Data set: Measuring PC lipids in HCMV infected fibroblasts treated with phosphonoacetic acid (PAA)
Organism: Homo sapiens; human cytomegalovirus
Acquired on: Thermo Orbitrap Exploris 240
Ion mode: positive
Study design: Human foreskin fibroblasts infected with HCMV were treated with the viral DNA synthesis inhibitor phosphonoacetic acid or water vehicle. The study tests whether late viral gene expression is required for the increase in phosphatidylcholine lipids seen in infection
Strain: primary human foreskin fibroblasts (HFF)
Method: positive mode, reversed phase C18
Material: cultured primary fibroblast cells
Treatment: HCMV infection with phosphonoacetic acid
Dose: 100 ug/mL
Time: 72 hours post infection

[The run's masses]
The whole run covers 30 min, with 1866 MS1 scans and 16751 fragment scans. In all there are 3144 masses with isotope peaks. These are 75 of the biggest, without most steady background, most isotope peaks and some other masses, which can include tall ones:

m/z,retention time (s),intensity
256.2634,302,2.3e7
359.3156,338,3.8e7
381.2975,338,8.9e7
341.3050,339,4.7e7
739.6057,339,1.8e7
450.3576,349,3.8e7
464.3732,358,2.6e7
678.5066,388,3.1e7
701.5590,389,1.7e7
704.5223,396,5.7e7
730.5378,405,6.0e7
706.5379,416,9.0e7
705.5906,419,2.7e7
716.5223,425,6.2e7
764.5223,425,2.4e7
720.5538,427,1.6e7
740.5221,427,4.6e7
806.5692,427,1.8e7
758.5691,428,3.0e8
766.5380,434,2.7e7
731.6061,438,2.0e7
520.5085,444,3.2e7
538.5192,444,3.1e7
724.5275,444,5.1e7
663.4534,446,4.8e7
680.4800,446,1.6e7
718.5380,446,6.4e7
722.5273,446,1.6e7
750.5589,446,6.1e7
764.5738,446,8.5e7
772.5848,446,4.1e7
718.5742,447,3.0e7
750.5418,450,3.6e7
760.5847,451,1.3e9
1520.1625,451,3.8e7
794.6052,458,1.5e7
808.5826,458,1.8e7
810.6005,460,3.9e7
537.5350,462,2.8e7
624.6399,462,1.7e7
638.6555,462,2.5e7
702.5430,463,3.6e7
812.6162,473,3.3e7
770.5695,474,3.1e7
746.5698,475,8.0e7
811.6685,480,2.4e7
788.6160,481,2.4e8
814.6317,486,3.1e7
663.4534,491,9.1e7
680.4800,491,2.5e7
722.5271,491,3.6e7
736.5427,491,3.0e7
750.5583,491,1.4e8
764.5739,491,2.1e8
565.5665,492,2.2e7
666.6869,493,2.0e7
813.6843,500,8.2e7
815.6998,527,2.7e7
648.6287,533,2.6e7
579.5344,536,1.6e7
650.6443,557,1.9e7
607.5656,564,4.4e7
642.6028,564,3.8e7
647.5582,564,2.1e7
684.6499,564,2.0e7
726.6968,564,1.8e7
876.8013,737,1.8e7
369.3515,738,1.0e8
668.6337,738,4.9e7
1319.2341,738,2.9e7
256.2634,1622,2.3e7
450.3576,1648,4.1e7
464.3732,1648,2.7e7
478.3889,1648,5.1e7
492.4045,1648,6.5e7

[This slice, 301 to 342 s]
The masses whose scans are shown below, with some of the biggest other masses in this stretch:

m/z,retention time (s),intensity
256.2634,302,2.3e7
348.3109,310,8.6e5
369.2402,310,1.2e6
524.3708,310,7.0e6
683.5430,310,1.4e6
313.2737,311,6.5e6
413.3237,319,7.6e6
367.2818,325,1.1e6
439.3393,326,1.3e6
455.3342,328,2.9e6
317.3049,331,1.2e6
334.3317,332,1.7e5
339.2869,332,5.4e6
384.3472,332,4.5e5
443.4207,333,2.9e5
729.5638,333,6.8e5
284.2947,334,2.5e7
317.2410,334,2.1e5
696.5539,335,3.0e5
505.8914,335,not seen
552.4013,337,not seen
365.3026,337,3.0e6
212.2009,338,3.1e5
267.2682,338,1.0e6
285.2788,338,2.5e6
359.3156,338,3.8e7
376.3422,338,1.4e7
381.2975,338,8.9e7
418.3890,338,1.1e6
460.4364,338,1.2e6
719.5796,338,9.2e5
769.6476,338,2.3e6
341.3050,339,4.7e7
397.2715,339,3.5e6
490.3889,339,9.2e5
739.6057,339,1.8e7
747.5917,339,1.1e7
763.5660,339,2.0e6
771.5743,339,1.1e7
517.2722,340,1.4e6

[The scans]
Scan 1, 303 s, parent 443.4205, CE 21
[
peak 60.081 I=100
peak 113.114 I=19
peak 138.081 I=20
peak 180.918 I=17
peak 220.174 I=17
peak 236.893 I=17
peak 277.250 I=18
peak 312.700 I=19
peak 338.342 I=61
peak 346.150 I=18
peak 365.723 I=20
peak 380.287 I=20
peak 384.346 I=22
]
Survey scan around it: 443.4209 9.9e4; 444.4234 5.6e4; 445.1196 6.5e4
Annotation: Ion formula probably C26H55N2O3+. A better scan would help confirm this.

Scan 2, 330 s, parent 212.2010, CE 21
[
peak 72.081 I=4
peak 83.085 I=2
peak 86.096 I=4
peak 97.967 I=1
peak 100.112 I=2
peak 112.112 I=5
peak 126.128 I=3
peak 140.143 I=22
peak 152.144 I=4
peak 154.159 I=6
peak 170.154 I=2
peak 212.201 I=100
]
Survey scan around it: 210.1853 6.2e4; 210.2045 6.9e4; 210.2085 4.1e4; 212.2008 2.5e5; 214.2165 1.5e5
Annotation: Composition C13H26NO+; not identified further.
Annotated peaks: 72.081: C4H10N+; 83.085: C6H11+; 86.096: C5H12N+; 100.112: C6H14N+; 112.112: C7H14N+; 126.128: C8H16N+ (C5H10O lost); 140.143: C9H18N+ (C4H8O lost); 152.144: C10H18N+ (C3H8O lost); 154.159: C10H20N+ (C3H6O lost); 170.154: C10H20NO+ (C3H6 lost); 212.201: precursor

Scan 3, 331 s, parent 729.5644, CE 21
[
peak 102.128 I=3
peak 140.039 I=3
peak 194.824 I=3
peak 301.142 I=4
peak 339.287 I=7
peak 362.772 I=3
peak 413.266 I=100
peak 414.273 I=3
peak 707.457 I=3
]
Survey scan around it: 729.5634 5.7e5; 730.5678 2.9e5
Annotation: Candidate ion formulas, none certain: C43H78NaO7+ 0.14.

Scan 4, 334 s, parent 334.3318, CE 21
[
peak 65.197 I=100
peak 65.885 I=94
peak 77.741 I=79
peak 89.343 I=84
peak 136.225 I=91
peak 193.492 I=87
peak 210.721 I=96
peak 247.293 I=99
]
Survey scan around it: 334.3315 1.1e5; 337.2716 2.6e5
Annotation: Composition C19H44NO3+; not identified further. This ion alone may not settle the call. Some main peaks are unassigned, so the spectrum may be mixed.

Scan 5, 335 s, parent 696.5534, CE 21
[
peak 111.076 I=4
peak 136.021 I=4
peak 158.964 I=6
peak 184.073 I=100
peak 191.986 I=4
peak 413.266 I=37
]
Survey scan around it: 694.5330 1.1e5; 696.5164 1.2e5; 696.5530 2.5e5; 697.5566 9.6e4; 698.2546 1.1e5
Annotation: Candidate ion formulas, none certain: C37H79NO8P+ 0.52. The first would be C37H78NO8P as [M+H]+. Under C37H79NO8P+: assigned product ions: 413.266 C19H42O7P+, 184.073 C5H15NO4P+.

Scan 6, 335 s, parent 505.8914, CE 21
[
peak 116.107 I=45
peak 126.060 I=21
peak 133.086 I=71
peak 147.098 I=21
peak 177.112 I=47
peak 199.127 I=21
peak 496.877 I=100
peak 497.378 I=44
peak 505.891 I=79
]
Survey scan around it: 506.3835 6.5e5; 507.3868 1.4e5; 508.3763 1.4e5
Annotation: No confident match or formula.

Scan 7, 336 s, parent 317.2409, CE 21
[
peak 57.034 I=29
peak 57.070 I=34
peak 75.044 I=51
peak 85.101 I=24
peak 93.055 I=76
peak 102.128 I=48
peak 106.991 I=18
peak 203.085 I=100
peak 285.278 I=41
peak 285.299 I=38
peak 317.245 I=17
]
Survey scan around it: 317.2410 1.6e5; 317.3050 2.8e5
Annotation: Unassigned. The spectrum may be mixed.

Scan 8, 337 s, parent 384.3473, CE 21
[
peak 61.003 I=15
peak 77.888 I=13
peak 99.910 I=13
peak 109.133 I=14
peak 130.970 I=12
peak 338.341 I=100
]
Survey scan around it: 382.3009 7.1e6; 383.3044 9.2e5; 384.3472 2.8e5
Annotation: This mass peaks at the same time as that of scan 1, which has this ion among its fragments, so it may be a piece formed before the scan. From this scan alone: Composition C23H46NO3+; not identified further.
Annotated peaks: 338.341: C22H44NO+ (CH2O2 lost)

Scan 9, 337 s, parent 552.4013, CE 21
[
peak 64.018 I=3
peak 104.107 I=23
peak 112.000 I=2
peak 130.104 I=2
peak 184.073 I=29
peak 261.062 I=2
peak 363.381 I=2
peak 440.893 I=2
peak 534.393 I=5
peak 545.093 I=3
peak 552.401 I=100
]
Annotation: LPC 20:0, C28H58NO7P, [M+H]+; lysophosphatidylcholine by its class-specific fragments.
Annotated peaks: 64.018: C4H2N+; 104.107: C5H14NO+; 184.073: C5H15NO4P+; 534.393: C28H57NO6P+ (H2O lost); 552.401: precursor

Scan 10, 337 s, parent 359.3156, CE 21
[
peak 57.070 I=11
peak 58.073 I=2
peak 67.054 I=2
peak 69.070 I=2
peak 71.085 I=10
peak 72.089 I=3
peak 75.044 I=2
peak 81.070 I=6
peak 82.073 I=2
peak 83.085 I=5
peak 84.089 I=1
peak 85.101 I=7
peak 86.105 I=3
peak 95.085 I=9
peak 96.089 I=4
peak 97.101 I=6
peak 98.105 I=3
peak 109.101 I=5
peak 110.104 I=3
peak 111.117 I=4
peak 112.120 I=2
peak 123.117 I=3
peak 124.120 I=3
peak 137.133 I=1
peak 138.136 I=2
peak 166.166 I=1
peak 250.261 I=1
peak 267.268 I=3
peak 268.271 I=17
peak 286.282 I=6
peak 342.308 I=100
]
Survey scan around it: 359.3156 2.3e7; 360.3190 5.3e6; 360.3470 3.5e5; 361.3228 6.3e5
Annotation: Composition C21H43O4+; not identified further. Some main peaks are unassigned, so the spectrum may be mixed.

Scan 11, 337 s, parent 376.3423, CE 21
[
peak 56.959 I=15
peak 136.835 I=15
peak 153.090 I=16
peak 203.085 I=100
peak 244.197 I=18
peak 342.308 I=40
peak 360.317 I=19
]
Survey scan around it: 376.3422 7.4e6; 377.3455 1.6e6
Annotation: Ion formula probably C21H46NO4+.

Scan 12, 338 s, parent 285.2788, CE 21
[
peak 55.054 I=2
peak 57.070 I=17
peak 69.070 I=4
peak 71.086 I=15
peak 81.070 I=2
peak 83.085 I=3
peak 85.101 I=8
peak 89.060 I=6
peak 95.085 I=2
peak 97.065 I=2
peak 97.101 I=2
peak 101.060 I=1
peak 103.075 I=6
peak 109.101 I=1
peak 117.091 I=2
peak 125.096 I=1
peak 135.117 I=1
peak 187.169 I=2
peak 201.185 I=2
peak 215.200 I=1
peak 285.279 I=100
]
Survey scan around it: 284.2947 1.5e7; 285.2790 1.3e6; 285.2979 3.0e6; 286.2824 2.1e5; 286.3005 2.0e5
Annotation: Composition C18H37O2+; not identified further. Likely class: Fatty Acyls.
Annotated peaks: 55.054: C4H7+; 57.070: C4H9+; 69.070: C5H9+; 71.086: C5H11+; 81.070: C6H9+; 83.085: C6H11+; 85.101: C6H13+; 95.085: C7H11+; 97.065: C6H9O+; 97.101: C7H13+; 101.060: C5H9O2+; 103.075: C5H11O2+; 109.101: C8H13+; 117.091: C6H13O2+; 125.096: C8H13O+; 135.117: C10H15+; 187.169: C11H23O2+ (C7H14 lost); 201.185: C12H25O2+ (C6H12 lost); 215.200: C13H27O2+ (C5H10 lost); 285.279: precursor

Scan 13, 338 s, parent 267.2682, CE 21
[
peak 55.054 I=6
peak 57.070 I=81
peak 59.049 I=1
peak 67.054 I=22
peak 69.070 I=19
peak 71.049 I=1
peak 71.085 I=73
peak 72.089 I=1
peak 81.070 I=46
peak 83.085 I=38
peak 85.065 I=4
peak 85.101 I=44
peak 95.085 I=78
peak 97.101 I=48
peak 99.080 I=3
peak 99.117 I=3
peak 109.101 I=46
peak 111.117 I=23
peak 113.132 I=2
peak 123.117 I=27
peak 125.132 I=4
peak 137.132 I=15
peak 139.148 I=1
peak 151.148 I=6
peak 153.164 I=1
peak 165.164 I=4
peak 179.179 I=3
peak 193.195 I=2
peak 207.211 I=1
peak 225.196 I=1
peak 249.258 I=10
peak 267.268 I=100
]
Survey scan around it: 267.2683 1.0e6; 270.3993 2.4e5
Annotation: Composition C18H35O+; not identified further.
Annotated peaks: 55.054: C4H7+; 57.070: C4H9+; 67.054: C5H7+; 69.070: C5H9+; 71.085: C5H11+; 81.070: C6H9+; 83.085: C6H11+; 85.065: C5H9O+; 85.101: C6H13+; 95.085: C7H11+; 97.101: C7H13+; 109.101: C8H13+; 111.117: C8H15+; 123.117: C9H15+; 125.132: C9H17+; 137.132: C10H17+; 151.148: C11H19+; 165.164: C12H21+; 249.258: C18H33+ (H2O lost); 267.268: precursor

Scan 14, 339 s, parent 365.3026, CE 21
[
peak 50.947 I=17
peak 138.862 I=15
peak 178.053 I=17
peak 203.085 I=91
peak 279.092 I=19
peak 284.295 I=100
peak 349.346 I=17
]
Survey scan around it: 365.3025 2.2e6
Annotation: Composition C21H42NaO3+; not identified further. This ion alone may not settle the call. Some main peaks are unassigned, so the spectrum may be mixed.

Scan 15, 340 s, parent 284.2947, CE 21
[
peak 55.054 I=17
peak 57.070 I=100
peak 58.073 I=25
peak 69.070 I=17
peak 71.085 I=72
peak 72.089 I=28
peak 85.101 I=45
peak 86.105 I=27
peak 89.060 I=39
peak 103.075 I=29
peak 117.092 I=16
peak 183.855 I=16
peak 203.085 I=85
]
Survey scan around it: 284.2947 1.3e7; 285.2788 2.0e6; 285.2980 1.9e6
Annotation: Composition C18H38NO+; not identified further. Some main peaks are unassigned, so the spectrum may be mixed.

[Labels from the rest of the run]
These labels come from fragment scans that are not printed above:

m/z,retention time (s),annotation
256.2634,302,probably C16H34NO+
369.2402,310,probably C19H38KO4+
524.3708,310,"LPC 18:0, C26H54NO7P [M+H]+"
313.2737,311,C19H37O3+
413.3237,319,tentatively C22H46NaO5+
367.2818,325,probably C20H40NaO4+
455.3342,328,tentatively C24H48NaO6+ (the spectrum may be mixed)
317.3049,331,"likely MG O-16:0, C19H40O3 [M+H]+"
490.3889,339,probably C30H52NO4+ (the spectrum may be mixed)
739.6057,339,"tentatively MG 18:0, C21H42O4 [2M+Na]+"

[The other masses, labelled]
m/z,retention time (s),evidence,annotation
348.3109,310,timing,probably [M+NH4]+ of the molecule that gives 369.2402 (C19H38O4)
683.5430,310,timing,probably [2M+Na]+ of the molecule that gives 369.2402 (C19H38O4)
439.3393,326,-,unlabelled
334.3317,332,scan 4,probably C19H44NO3+ (the spectrum may be mixed)
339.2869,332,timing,probably [M+Na]+ of the molecule that gives 317.3049 (likely MG O-16:0)
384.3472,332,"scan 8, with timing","C23H46NO3+, probably an in-source fragment of the molecule that gives 443.4207 (tentatively C26H55N2O3+)"
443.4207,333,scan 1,tentatively C26H55N2O3+
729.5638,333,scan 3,unlabelled
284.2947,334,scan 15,probably C18H38NO+ (the spectrum may be mixed)
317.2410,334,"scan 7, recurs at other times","unlabelled (perhaps background, or a peak's tail)"
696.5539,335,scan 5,unlabelled
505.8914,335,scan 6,unlabelled
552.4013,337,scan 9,"LPC 20:0, C28H58NO7P [M+H]+ (not in the survey scan, so doubtful)"
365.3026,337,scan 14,probably C21H42NaO3+ (the spectrum may be mixed)
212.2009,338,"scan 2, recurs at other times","C13H26NO+ (perhaps background, or a peak's tail)"
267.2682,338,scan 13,C18H35O+
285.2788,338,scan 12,C18H37O2+
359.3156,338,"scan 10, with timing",probably [M+H]+ of the molecule that gives 739.6057 (tentatively MG 18:0)
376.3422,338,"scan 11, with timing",probably [M+NH4]+ of the molecule that gives 739.6057 (tentatively MG 18:0)
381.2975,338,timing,probably [M+Na]+ of the molecule that gives 739.6057 (tentatively MG 18:0)
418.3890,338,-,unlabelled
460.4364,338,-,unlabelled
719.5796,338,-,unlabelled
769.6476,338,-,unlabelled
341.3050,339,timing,probably [M+H-H2O]+ of the molecule that gives 739.6057 (tentatively MG 18:0)
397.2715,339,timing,probably [M+K]+ of the molecule that gives 739.6057 (tentatively MG 18:0)
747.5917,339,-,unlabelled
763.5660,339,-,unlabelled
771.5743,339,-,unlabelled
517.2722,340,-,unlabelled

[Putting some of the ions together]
- At 310 s, 3 masses probably come from one molecule, C19H38O4: 369.2402 [M+K]+, 348.3109 [M+NH4]+ and 683.5430 [2M+Na]+.
- At 331 s, 2 masses probably come from one molecule, likely MG O-16:0 (C19H40O3): 317.3049 [M+H]+ and 339.2869 [M+Na]+.
- At 339 s, 6 masses probably come from one molecule, tentatively MG 18:0 (C21H42O4): 739.6057 [2M+Na]+, 359.3156 [M+H]+, 381.2975 [M+Na]+, 376.3422 [M+NH4]+, 397.2715 [M+K]+ and 341.3050 [M+H-H2O]+.